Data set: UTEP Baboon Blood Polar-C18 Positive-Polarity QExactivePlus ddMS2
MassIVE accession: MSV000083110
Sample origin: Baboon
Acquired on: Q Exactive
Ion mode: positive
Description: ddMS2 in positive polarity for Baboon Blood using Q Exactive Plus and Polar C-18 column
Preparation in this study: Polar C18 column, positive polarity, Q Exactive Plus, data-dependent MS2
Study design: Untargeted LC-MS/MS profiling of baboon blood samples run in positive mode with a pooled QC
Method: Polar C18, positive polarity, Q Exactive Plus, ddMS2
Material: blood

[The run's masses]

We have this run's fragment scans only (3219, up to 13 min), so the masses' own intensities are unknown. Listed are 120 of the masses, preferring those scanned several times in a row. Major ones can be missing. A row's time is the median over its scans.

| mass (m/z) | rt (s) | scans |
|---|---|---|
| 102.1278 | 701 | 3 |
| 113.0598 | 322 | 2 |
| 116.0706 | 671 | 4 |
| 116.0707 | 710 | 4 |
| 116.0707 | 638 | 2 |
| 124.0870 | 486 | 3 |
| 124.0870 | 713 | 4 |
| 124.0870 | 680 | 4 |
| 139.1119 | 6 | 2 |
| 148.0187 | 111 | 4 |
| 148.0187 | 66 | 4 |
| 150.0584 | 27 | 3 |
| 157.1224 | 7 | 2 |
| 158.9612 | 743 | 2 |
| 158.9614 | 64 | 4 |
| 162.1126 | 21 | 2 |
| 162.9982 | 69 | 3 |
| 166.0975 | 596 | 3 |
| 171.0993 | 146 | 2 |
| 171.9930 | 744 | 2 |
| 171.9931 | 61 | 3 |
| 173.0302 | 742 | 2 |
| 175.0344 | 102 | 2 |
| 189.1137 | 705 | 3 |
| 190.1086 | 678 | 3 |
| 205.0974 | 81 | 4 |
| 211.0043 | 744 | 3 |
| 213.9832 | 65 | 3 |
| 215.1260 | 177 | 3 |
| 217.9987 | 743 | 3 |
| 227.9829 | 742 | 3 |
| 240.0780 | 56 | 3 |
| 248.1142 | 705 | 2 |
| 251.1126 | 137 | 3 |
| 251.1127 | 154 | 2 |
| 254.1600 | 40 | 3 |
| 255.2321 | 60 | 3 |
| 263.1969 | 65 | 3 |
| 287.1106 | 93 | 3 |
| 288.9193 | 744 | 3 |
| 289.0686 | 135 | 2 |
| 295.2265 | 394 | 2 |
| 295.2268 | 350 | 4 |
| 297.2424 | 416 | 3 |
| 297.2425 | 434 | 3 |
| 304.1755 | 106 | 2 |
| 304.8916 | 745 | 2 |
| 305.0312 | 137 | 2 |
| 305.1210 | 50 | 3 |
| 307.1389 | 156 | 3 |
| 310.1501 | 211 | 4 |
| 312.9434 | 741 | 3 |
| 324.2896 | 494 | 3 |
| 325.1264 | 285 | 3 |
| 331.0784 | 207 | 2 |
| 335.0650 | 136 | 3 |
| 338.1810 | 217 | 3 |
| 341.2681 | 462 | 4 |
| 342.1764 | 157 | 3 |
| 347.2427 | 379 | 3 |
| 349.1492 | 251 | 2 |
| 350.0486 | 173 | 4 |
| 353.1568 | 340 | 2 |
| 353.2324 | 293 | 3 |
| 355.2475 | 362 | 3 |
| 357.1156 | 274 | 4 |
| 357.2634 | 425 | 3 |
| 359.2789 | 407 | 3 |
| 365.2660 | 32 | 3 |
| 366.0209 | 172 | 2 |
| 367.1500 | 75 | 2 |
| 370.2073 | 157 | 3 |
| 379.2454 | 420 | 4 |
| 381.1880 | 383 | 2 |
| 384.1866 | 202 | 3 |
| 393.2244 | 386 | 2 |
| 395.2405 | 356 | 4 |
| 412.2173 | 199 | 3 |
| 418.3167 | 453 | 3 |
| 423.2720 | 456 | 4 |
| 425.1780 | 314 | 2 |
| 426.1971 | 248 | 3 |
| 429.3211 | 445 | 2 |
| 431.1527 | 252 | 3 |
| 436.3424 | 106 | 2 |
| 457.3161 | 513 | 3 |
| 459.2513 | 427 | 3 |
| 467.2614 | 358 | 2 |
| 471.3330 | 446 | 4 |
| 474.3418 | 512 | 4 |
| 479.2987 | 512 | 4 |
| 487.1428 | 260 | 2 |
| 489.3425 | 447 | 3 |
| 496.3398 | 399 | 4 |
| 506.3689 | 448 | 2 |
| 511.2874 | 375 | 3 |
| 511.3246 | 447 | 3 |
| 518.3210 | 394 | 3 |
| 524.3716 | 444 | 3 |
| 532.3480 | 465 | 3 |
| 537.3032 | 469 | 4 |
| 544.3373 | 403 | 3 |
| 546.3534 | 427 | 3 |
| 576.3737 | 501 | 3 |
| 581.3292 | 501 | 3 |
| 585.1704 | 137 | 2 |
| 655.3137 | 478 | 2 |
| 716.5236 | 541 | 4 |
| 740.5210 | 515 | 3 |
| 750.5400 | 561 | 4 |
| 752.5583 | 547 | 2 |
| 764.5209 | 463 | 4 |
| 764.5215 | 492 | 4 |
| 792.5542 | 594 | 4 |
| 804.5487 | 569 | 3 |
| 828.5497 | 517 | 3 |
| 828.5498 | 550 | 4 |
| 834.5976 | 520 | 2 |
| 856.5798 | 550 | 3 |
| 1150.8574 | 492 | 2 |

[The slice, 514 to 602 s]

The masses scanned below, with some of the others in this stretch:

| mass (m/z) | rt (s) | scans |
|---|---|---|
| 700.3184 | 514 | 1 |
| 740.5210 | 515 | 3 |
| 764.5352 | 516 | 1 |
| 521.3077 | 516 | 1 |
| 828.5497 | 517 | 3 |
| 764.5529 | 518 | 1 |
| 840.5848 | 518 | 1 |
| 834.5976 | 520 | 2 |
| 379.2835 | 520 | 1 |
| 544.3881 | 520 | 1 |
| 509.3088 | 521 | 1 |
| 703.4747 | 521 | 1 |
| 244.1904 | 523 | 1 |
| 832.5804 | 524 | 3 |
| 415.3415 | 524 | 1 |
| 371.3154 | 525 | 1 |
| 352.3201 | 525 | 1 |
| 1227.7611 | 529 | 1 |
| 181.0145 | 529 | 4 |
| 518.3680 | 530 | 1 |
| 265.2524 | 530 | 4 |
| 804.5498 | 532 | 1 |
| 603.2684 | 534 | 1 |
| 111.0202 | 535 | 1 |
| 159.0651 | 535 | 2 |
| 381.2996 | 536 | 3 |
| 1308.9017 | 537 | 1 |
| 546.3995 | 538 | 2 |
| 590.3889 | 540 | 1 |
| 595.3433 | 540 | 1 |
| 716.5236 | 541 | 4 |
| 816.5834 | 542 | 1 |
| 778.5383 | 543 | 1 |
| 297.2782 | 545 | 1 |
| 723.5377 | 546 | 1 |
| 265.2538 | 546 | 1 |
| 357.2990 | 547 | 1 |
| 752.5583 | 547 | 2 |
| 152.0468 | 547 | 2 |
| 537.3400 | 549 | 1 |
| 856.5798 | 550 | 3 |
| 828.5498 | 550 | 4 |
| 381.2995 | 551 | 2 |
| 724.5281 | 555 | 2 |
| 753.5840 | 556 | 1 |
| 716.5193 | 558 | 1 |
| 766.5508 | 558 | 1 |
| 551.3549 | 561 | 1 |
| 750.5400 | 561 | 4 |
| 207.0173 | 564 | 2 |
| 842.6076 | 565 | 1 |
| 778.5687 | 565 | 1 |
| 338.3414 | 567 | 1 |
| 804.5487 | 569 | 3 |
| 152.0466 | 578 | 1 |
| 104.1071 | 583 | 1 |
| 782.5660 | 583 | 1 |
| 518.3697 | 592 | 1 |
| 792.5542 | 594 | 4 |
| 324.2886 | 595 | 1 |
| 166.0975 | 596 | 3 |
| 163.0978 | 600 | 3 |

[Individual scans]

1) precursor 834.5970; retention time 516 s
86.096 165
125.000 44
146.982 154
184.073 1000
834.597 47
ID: Lipid PC 40:6 (C48H84NO8P, [M+H]+); chains and positions are not fixed.
Assigned peaks:
  m/z 86.096 C5H12N+
  m/z 125.000 C2H6O4P+
  m/z 184.073 C5H15NO4P+
  m/z 834.597 C48H85NO8P+ precursor

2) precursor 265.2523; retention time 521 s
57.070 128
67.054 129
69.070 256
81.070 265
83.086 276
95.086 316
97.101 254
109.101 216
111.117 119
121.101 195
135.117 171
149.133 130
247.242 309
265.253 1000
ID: The ion is C18H33O+. Class: Fatty Acyls.
Assigned peaks:
  m/z 57.070 C4H9+
  m/z 67.054 C5H7+
  m/z 69.070 C5H9+
  m/z 81.070 C6H9+
  m/z 83.086 C6H11+
  m/z 95.086 C7H11+
  m/z 97.101 C7H13+
  m/z 109.101 C8H13+
  m/z 111.117 C8H15+
  m/z 121.101 C9H13+
  m/z 135.117 C10H15+
  m/z 149.133 C11H17+
  m/z 247.242 C18H31+ (loss of H2O)
  m/z 265.253 C18H33O+ precursor

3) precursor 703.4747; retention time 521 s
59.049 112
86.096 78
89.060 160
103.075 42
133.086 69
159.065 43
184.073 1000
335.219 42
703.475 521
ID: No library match. No formula scored well. By mass alone: 133.086 C6H13O3+, 89.060 C4H9O2+, 86.096 C5H12N+, 59.049 C3H7O+. Commonly read as 89.060 (polyethylene glycol unit), though other structures fit.

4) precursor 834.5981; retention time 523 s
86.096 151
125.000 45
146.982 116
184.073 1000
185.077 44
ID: Lipid PC 40:6 (C48H84NO8P, [M+H]+); chains and positions are not fixed.
Assigned peaks:
  m/z 86.096 C5H12N+
  m/z 125.000 C2H6O4P+
  m/z 184.073 C5H15NO4P+

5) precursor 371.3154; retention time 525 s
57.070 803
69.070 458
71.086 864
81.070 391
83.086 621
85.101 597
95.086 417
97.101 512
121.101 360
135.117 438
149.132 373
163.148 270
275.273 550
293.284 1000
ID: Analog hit: Methyl 12-hydroxyoctadecanoate | CCCCCCC(O)CCCCCCCCCCC(=O)OC | [M+H]+ | delta +56.0262 | +C3H4O. Likely C22H42O4, observed as [M+H]+. Treat the relationship as a lead only.
Assigned peaks:
  m/z 57.070 C4H9+
  m/z 69.070 C5H9+
  m/z 71.086 C5H11+
  m/z 81.070 C6H9+
  m/z 83.086 C6H11+
  m/z 85.101 C6H13+
  m/z 95.086 C7H11+
  m/z 97.101 C7H13+
  m/z 121.101 C9H13+
  m/z 135.117 C10H15+
  m/z 149.132 C11H17+
  m/z 163.148 C12H19+

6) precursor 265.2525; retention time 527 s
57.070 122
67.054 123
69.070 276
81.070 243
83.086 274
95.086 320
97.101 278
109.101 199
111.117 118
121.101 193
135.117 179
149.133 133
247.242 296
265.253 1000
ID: The ion is C18H33O+. Class: Fatty Acyls.
Assigned peaks:
  m/z 57.070 C4H9+
  m/z 67.054 C5H7+
  m/z 69.070 C5H9+
  m/z 81.070 C6H9+
  m/z 83.086 C6H11+
  m/z 95.086 C7H11+
  m/z 97.101 C7H13+
  m/z 109.101 C8H13+
  m/z 111.117 C8H15+
  m/z 121.101 C9H13+
  m/z 135.117 C10H15+
  m/z 149.133 C11H17+
  m/z 247.242 C18H31+ (loss of H2O)
  m/z 265.253 C18H33O+ precursor

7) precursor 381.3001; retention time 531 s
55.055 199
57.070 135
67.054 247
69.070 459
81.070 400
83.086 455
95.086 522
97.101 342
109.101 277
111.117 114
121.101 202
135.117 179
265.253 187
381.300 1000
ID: The ion is C23H41O4+. Class: Glycerolipids.
Assigned peaks:
  m/z 55.055 C4H7+
  m/z 57.070 C4H9+
  m/z 67.054 C5H7+
  m/z 69.070 C5H9+
  m/z 81.070 C6H9+
  m/z 83.086 C6H11+
  m/z 95.086 C7H11+
  m/z 97.101 C7H13+
  m/z 109.101 C8H13+
  m/z 111.117 C8H15+
  m/z 121.101 C9H13+
  m/z 135.117 C10H15+
  m/z 265.253 C18H33O+
  m/z 381.300 C23H41O4+ precursor

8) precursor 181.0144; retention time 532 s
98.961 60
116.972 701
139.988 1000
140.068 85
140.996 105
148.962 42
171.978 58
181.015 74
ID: Reads as inorganic or metal-containing ion.

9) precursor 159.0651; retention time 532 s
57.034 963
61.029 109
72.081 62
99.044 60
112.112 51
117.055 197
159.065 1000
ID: The ion is C7H11O4+.
Chance of each structure:
  2-acetyloxyprop-1-enyl acetate, CC(=O)OC=C(C)OC(C)=O as [M+H]+ 14%
  [(E)-3-acetyloxyprop-2-enyl] acetate, CC(=O)OC=CCOC(C)=O as [M+H]+ 13%
  Glyceryl diacetate, CC(=O)OCC(CO)OC(C)=O as [M+H-H2O]+ 5%
  not listed 68%
Assigned peaks:
  m/z 57.034 C3H5O+
  m/z 61.029 C2H5O2+ (loss of C5H6O2)
  m/z 99.044 C5H7O2+ (loss of C2H4O2)
  m/z 117.055 C5H9O3+ (loss of C2H2O)
  m/z 159.065 C7H11O4+ precursor

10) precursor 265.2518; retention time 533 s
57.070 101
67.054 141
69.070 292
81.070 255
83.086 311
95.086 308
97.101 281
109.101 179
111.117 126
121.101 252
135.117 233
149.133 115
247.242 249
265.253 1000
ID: The ion is C18H33O+. Class: Fatty Acyls.
Assigned peaks:
  m/z 57.070 C4H9+
  m/z 67.054 C5H7+
  m/z 69.070 C5H9+
  m/z 81.070 C6H9+
  m/z 83.086 C6H11+
  m/z 95.086 C7H11+
  m/z 97.101 C7H13+
  m/z 109.101 C8H13+
  m/z 111.117 C8H15+
  m/z 121.101 C9H13+
  m/z 135.117 C10H15+
  m/z 149.133 C11H17+
  m/z 247.242 C18H31+ (loss of H2O)
  m/z 265.253 C18H33O+ precursor

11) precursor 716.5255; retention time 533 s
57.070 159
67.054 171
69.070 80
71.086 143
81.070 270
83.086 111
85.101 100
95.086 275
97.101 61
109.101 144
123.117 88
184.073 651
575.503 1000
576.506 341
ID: The ion is C39H75NO8P+. Class: Glycerophospholipids. A better scan would help confirm this.
Assigned peaks:
  m/z 57.070 C4H9+
  m/z 67.054 C5H7+
  m/z 69.070 C5H9+
  m/z 71.086 C5H11+
  m/z 81.070 C6H9+
  m/z 83.086 C6H11+
  m/z 85.101 C6H13+
  m/z 95.086 C7H11+
  m/z 97.101 C7H13+
  m/z 109.101 C8H13+
  m/z 123.117 C9H15+
  m/z 184.073 C5H15NO4P+
  m/z 575.503 C37H67O4+

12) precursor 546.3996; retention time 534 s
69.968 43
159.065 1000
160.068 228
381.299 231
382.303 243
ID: Tentative composition C29H56NO8+.
Assigned peaks:
  m/z 159.065 C7H11O4+
  m/z 381.299 C23H41O4+

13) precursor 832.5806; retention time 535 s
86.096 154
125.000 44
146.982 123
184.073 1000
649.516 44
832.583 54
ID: C48H83NO8P+; most likely C48H82NO8P as [M+H]+. No structure assigned. Class: Glycerophospholipids.
Assigned peaks:
  m/z 86.096 C5H12N+
  m/z 125.000 C2H6O4P+
  m/z 184.073 C5H15NO4P+
  m/z 832.583 C48H83NO8P+ precursor

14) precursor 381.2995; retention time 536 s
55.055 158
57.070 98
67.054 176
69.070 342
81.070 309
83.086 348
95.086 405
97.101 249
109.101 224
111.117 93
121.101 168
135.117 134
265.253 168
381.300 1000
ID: The ion is C23H41O4+. Class: Glycerolipids.
Assigned peaks:
  m/z 55.055 C4H7+
  m/z 57.070 C4H9+
  m/z 67.054 C5H7+
  m/z 69.070 C5H9+
  m/z 81.070 C6H9+
  m/z 83.086 C6H11+
  m/z 95.086 C7H11+
  m/z 97.101 C7H13+
  m/z 109.101 C8H13+
  m/z 111.117 C8H15+
  m/z 121.101 C9H13+
  m/z 135.117 C10H15+
  m/z 265.253 C18H33O+
  m/z 381.300 C23H41O4+ precursor

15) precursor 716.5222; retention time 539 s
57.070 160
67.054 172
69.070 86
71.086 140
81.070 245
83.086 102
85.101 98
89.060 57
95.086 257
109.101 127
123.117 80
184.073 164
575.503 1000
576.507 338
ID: The ion is C39H75NO8P+. Class: Glycerophospholipids.
Assigned peaks:
  m/z 57.070 C4H9+
  m/z 67.054 C5H7+
  m/z 69.070 C5H9+
  m/z 71.086 C5H11+
  m/z 81.070 C6H9+
  m/z 83.086 C6H11+
  m/z 85.101 C6H13+
  m/z 95.086 C7H11+
  m/z 109.101 C8H13+
  m/z 123.117 C9H15+
  m/z 184.073 C5H15NO4P+
  m/z 575.503 C37H67O4+

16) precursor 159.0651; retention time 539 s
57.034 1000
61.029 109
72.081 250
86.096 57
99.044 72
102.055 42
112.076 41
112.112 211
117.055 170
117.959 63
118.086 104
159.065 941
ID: The ion is C7H11O4+.
Chance of each structure:
  2-acetyloxyprop-1-enyl acetate, CC(=O)OC=C(C)OC(C)=O as [M+H]+ 14%
  [(E)-3-acetyloxyprop-2-enyl] acetate, CC(=O)OC=CCOC(C)=O as [M+H]+ 13%
  Glyceryl diacetate, CC(=O)OCC(CO)OC(C)=O as [M+H-H2O]+ 5%
  not listed 68%
Assigned peaks:
  m/z 57.034 C3H5O+
  m/z 61.029 C2H5O2+ (loss of C5H6O2)
  m/z 99.044 C5H7O2+ (loss of C2H4O2)
  m/z 117.055 C5H9O3+ (loss of C2H2O)
  m/z 159.065 C7H11O4+ precursor

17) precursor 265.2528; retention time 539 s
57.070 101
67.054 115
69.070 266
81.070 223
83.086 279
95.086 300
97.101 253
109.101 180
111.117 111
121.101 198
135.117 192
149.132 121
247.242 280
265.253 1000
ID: The ion is C18H33O+. Class: Fatty Acyls.
Assigned peaks:
  m/z 57.070 C4H9+
  m/z 67.054 C5H7+
  m/z 69.070 C5H9+
  m/z 81.070 C6H9+
  m/z 83.086 C6H11+
  m/z 95.086 C7H11+
  m/z 97.101 C7H13+
  m/z 109.101 C8H13+
  m/z 111.117 C8H15+
  m/z 121.101 C9H13+
  m/z 135.117 C10H15+
  m/z 149.132 C11H17+
  m/z 247.242 C18H31+ (loss of H2O)
  m/z 265.253 C18H33O+ precursor

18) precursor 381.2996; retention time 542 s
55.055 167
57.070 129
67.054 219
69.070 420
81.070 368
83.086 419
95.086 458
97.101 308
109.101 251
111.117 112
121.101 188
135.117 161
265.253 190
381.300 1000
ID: The ion is C23H41O4+. Class: Glycerolipids.
Assigned peaks:
  m/z 55.055 C4H7+
  m/z 57.070 C4H9+
  m/z 67.054 C5H7+
  m/z 69.070 C5H9+
  m/z 81.070 C6H9+
  m/z 83.086 C6H11+
  m/z 95.086 C7H11+
  m/z 97.101 C7H13+
  m/z 109.101 C8H13+
  m/z 111.117 C8H15+
  m/z 121.101 C9H13+
  m/z 135.117 C10H15+
  m/z 265.253 C18H33O+
  m/z 381.300 C23H41O4+ precursor

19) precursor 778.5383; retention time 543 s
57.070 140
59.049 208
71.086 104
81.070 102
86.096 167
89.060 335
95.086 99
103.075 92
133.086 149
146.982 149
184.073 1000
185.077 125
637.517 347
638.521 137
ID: Tentative composition C44H77NO8P+. Class: Glycerophospholipids.
Assigned peaks:
  m/z 57.070 C4H9+
  m/z 59.049 C3H7O+
  m/z 71.086 C5H11+
  m/z 81.070 C6H9+
  m/z 86.096 C5H12N+
  m/z 95.086 C7H11+
  m/z 103.075 C5H11O2+
  m/z 184.073 C5H15NO4P+

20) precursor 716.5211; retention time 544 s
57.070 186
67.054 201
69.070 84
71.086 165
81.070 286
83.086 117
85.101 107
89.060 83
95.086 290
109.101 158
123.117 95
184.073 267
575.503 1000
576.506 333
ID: The ion is C39H75NO8P+. Class: Glycerophospholipids.
Assigned peaks:
  m/z 57.070 C4H9+
  m/z 67.054 C5H7+
  m/z 69.070 C5H9+
  m/z 71.086 C5H11+
  m/z 81.070 C6H9+
  m/z 83.086 C6H11+
  m/z 85.101 C6H13+
  m/z 95.086 C7H11+
  m/z 109.101 C8H13+
  m/z 123.117 C9H15+
  m/z 184.073 C5H15NO4P+
  m/z 575.503 C37H67O4+

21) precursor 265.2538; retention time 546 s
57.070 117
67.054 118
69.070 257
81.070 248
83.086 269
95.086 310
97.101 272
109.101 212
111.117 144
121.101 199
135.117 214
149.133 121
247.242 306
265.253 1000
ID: The ion is C18H33O+. Class: Fatty Acyls. May be an in-source fragment.
Assigned peaks:
  m/z 57.070 C4H9+
  m/z 67.054 C5H7+
  m/z 69.070 C5H9+
  m/z 81.070 C6H9+
  m/z 83.086 C6H11+
  m/z 95.086 C7H11+
  m/z 97.101 C7H13+
  m/z 109.101 C8H13+
  m/z 111.117 C8H15+
  m/z 121.101 C9H13+
  m/z 135.117 C10H15+
  m/z 149.133 C11H17+
  m/z 247.242 C18H31+ (loss of H2O)
  m/z 265.253 C18H33O+ precursor

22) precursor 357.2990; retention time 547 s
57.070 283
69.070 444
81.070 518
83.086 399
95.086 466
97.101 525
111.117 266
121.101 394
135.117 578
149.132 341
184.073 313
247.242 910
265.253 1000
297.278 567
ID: Level 3: C21H40O4 | [M+H]+ | MG 18:1 or isomer. The chain is known only by its carbons and double bonds. (monoacylglycerol).
Assigned peaks:
  m/z 57.070 C4H9+
  m/z 69.070 C5H9+
  m/z 81.070 C6H9+
  m/z 83.086 C6H11+
  m/z 95.086 C7H11+
  m/z 97.101 C7H13+
  m/z 111.117 C8H15+
  m/z 121.101 C9H13+
  m/z 135.117 C10H15+
  m/z 149.132 C11H17+
  m/z 247.242 C18H31+
  m/z 265.253 C18H33O+ (loss of C3H8O3)

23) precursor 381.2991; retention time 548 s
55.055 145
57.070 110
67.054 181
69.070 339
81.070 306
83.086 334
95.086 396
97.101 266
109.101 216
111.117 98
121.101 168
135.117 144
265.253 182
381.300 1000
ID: The ion is C23H41O4+. Class: Glycerolipids.
Assigned peaks:
  m/z 55.055 C4H7+
  m/z 57.070 C4H9+
  m/z 67.054 C5H7+
  m/z 69.070 C5H9+
  m/z 81.070 C6H9+
  m/z 83.086 C6H11+
  m/z 95.086 C7H11+
  m/z 97.101 C7H13+
  m/z 109.101 C8H13+
  m/z 111.117 C8H15+
  m/z 121.101 C9H13+
  m/z 135.117 C10H15+
  m/z 265.253 C18H33O+
  m/z 381.300 C23H41O4+ precursor

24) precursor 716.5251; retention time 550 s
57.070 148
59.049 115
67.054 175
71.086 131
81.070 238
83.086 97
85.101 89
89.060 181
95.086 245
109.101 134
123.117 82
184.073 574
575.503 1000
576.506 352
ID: The ion is C39H75NO8P+. Class: Glycerophospholipids.
Assigned peaks:
  m/z 57.070 C4H9+
  m/z 59.049 C3H7O+
  m/z 67.054 C5H7+
  m/z 71.086 C5H11+
  m/z 81.070 C6H9+
  m/z 83.086 C6H11+
  m/z 85.101 C6H13+
  m/z 95.086 C7H11+
  m/z 109.101 C8H13+
  m/z 123.117 C9H15+
  m/z 184.073 C5H15NO4P+
  m/z 575.503 C37H67O4+

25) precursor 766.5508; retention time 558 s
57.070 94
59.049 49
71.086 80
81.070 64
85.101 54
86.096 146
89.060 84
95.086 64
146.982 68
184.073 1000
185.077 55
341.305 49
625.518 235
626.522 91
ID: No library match. No formula scored well. By mass alone: 95.086 C7H11+, 89.060 C4H9O2+, 86.096 C5H12N+, 85.101 C6H13+, 81.070 C6H9+, 71.086 C5H11+, 57.070 C4H9+.

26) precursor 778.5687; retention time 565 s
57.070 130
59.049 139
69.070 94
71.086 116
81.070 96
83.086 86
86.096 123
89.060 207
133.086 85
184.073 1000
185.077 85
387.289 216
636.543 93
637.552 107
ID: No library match. No formula scored well. Losses from the precursor: C2H8NO4P to 637.552. By mass alone: 133.086 C6H13O3+, 89.060 C4H9O2+, 86.096 C5H12N+, 83.086 C6H11+, 81.070 C6H9+, 71.086 C5H11+, 69.070 C5H9+, 59.049 C3H7O+, 57.070 C4H9+. Commonly read as 89.060 (polyethylene glycol unit), though other structures fit.

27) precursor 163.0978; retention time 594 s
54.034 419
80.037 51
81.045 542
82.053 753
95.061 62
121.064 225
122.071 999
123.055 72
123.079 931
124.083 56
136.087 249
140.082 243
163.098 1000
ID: The ion is C8H11N4+.
Assigned peaks:
  m/z 54.034 C3H4N+
  m/z 81.045 C4H5N2+ (loss of C4H6N2)
  m/z 95.061 C5H7N2+ (loss of C3H4N2)
  m/z 121.064 C6H7N3+•
  m/z 122.071 C6H8N3+ (loss of C2H3N)
  m/z 123.079 C6H9N3+•
  m/z 136.087 C7H10N3+ (loss of HCN)
  m/z 163.098 C8H11N4+ precursor

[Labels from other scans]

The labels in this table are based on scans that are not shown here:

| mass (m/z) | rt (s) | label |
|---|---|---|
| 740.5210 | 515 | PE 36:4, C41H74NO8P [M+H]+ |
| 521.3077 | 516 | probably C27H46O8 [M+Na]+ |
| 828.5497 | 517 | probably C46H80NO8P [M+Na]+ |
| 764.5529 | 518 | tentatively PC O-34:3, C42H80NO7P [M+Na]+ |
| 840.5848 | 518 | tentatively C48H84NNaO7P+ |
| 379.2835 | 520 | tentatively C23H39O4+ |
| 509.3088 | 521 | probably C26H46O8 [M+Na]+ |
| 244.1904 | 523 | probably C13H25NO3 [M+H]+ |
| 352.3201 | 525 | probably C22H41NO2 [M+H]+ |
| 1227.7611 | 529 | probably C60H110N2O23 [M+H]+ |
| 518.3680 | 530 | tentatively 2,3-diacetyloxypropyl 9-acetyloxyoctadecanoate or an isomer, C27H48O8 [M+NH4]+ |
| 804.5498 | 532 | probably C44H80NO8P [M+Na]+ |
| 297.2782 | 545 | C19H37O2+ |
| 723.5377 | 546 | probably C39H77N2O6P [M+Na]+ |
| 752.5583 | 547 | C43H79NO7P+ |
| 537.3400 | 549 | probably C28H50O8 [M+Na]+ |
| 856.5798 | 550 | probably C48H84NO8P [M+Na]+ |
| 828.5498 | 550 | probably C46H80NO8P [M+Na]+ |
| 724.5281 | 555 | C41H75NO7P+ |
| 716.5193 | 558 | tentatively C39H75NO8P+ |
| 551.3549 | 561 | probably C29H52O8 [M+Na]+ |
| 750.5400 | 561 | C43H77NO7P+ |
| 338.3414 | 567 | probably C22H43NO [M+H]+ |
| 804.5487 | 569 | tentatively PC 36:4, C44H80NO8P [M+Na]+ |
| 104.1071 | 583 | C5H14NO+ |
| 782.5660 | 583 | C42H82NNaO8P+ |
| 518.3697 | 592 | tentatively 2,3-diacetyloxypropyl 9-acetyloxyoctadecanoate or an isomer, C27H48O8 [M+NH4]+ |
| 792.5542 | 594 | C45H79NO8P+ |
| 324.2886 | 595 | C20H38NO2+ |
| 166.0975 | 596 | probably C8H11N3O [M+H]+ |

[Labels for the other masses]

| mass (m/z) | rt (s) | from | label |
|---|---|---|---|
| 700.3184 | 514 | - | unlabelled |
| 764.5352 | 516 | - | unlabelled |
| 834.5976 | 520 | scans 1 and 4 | PC 40:6, C48H84NO8P [M+H]+ |
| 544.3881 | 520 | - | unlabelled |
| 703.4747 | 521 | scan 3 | unlabelled |
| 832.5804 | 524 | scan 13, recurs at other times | probably C48H82NO8P [M+H]+ (perhaps background, or a peak's tail) |
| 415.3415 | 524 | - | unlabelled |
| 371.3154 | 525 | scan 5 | probably C22H42O4 [M+H]+ |
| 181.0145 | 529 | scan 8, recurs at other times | probably an inorganic or metal-containing ion (perhaps background, or a peak's tail) |
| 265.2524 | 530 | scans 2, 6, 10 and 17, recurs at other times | C18H33O+ (perhaps background, or a peak's tail) |
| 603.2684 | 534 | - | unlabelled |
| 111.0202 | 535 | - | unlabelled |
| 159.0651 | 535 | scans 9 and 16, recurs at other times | C7H11O4+ (perhaps background, or a peak's tail) |
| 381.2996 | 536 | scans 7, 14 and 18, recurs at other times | C23H41O4+ (perhaps background, or a peak's tail) |
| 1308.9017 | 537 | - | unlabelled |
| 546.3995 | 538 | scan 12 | tentatively C29H56NO8+ |
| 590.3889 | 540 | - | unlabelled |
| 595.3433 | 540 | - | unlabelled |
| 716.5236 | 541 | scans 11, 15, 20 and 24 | probably C39H75NO8P+ |
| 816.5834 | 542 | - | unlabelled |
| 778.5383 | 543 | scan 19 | tentatively C44H77NO8P+ |
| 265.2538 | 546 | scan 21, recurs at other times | C18H33O+ (perhaps background, or a peak's tail) |
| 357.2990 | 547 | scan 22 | tentatively MG 18:1 or an isomer, C21H40O4 [M+H]+ |
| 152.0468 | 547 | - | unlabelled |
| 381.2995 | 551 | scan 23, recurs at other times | C23H41O4+ (perhaps background, or a peak's tail) |
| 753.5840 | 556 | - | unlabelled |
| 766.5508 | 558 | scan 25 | unlabelled |
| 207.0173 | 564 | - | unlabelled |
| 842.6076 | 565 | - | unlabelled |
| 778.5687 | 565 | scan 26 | unlabelled |
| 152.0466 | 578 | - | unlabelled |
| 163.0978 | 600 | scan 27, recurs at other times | C8H11N4+ (perhaps background, or a peak's tail) |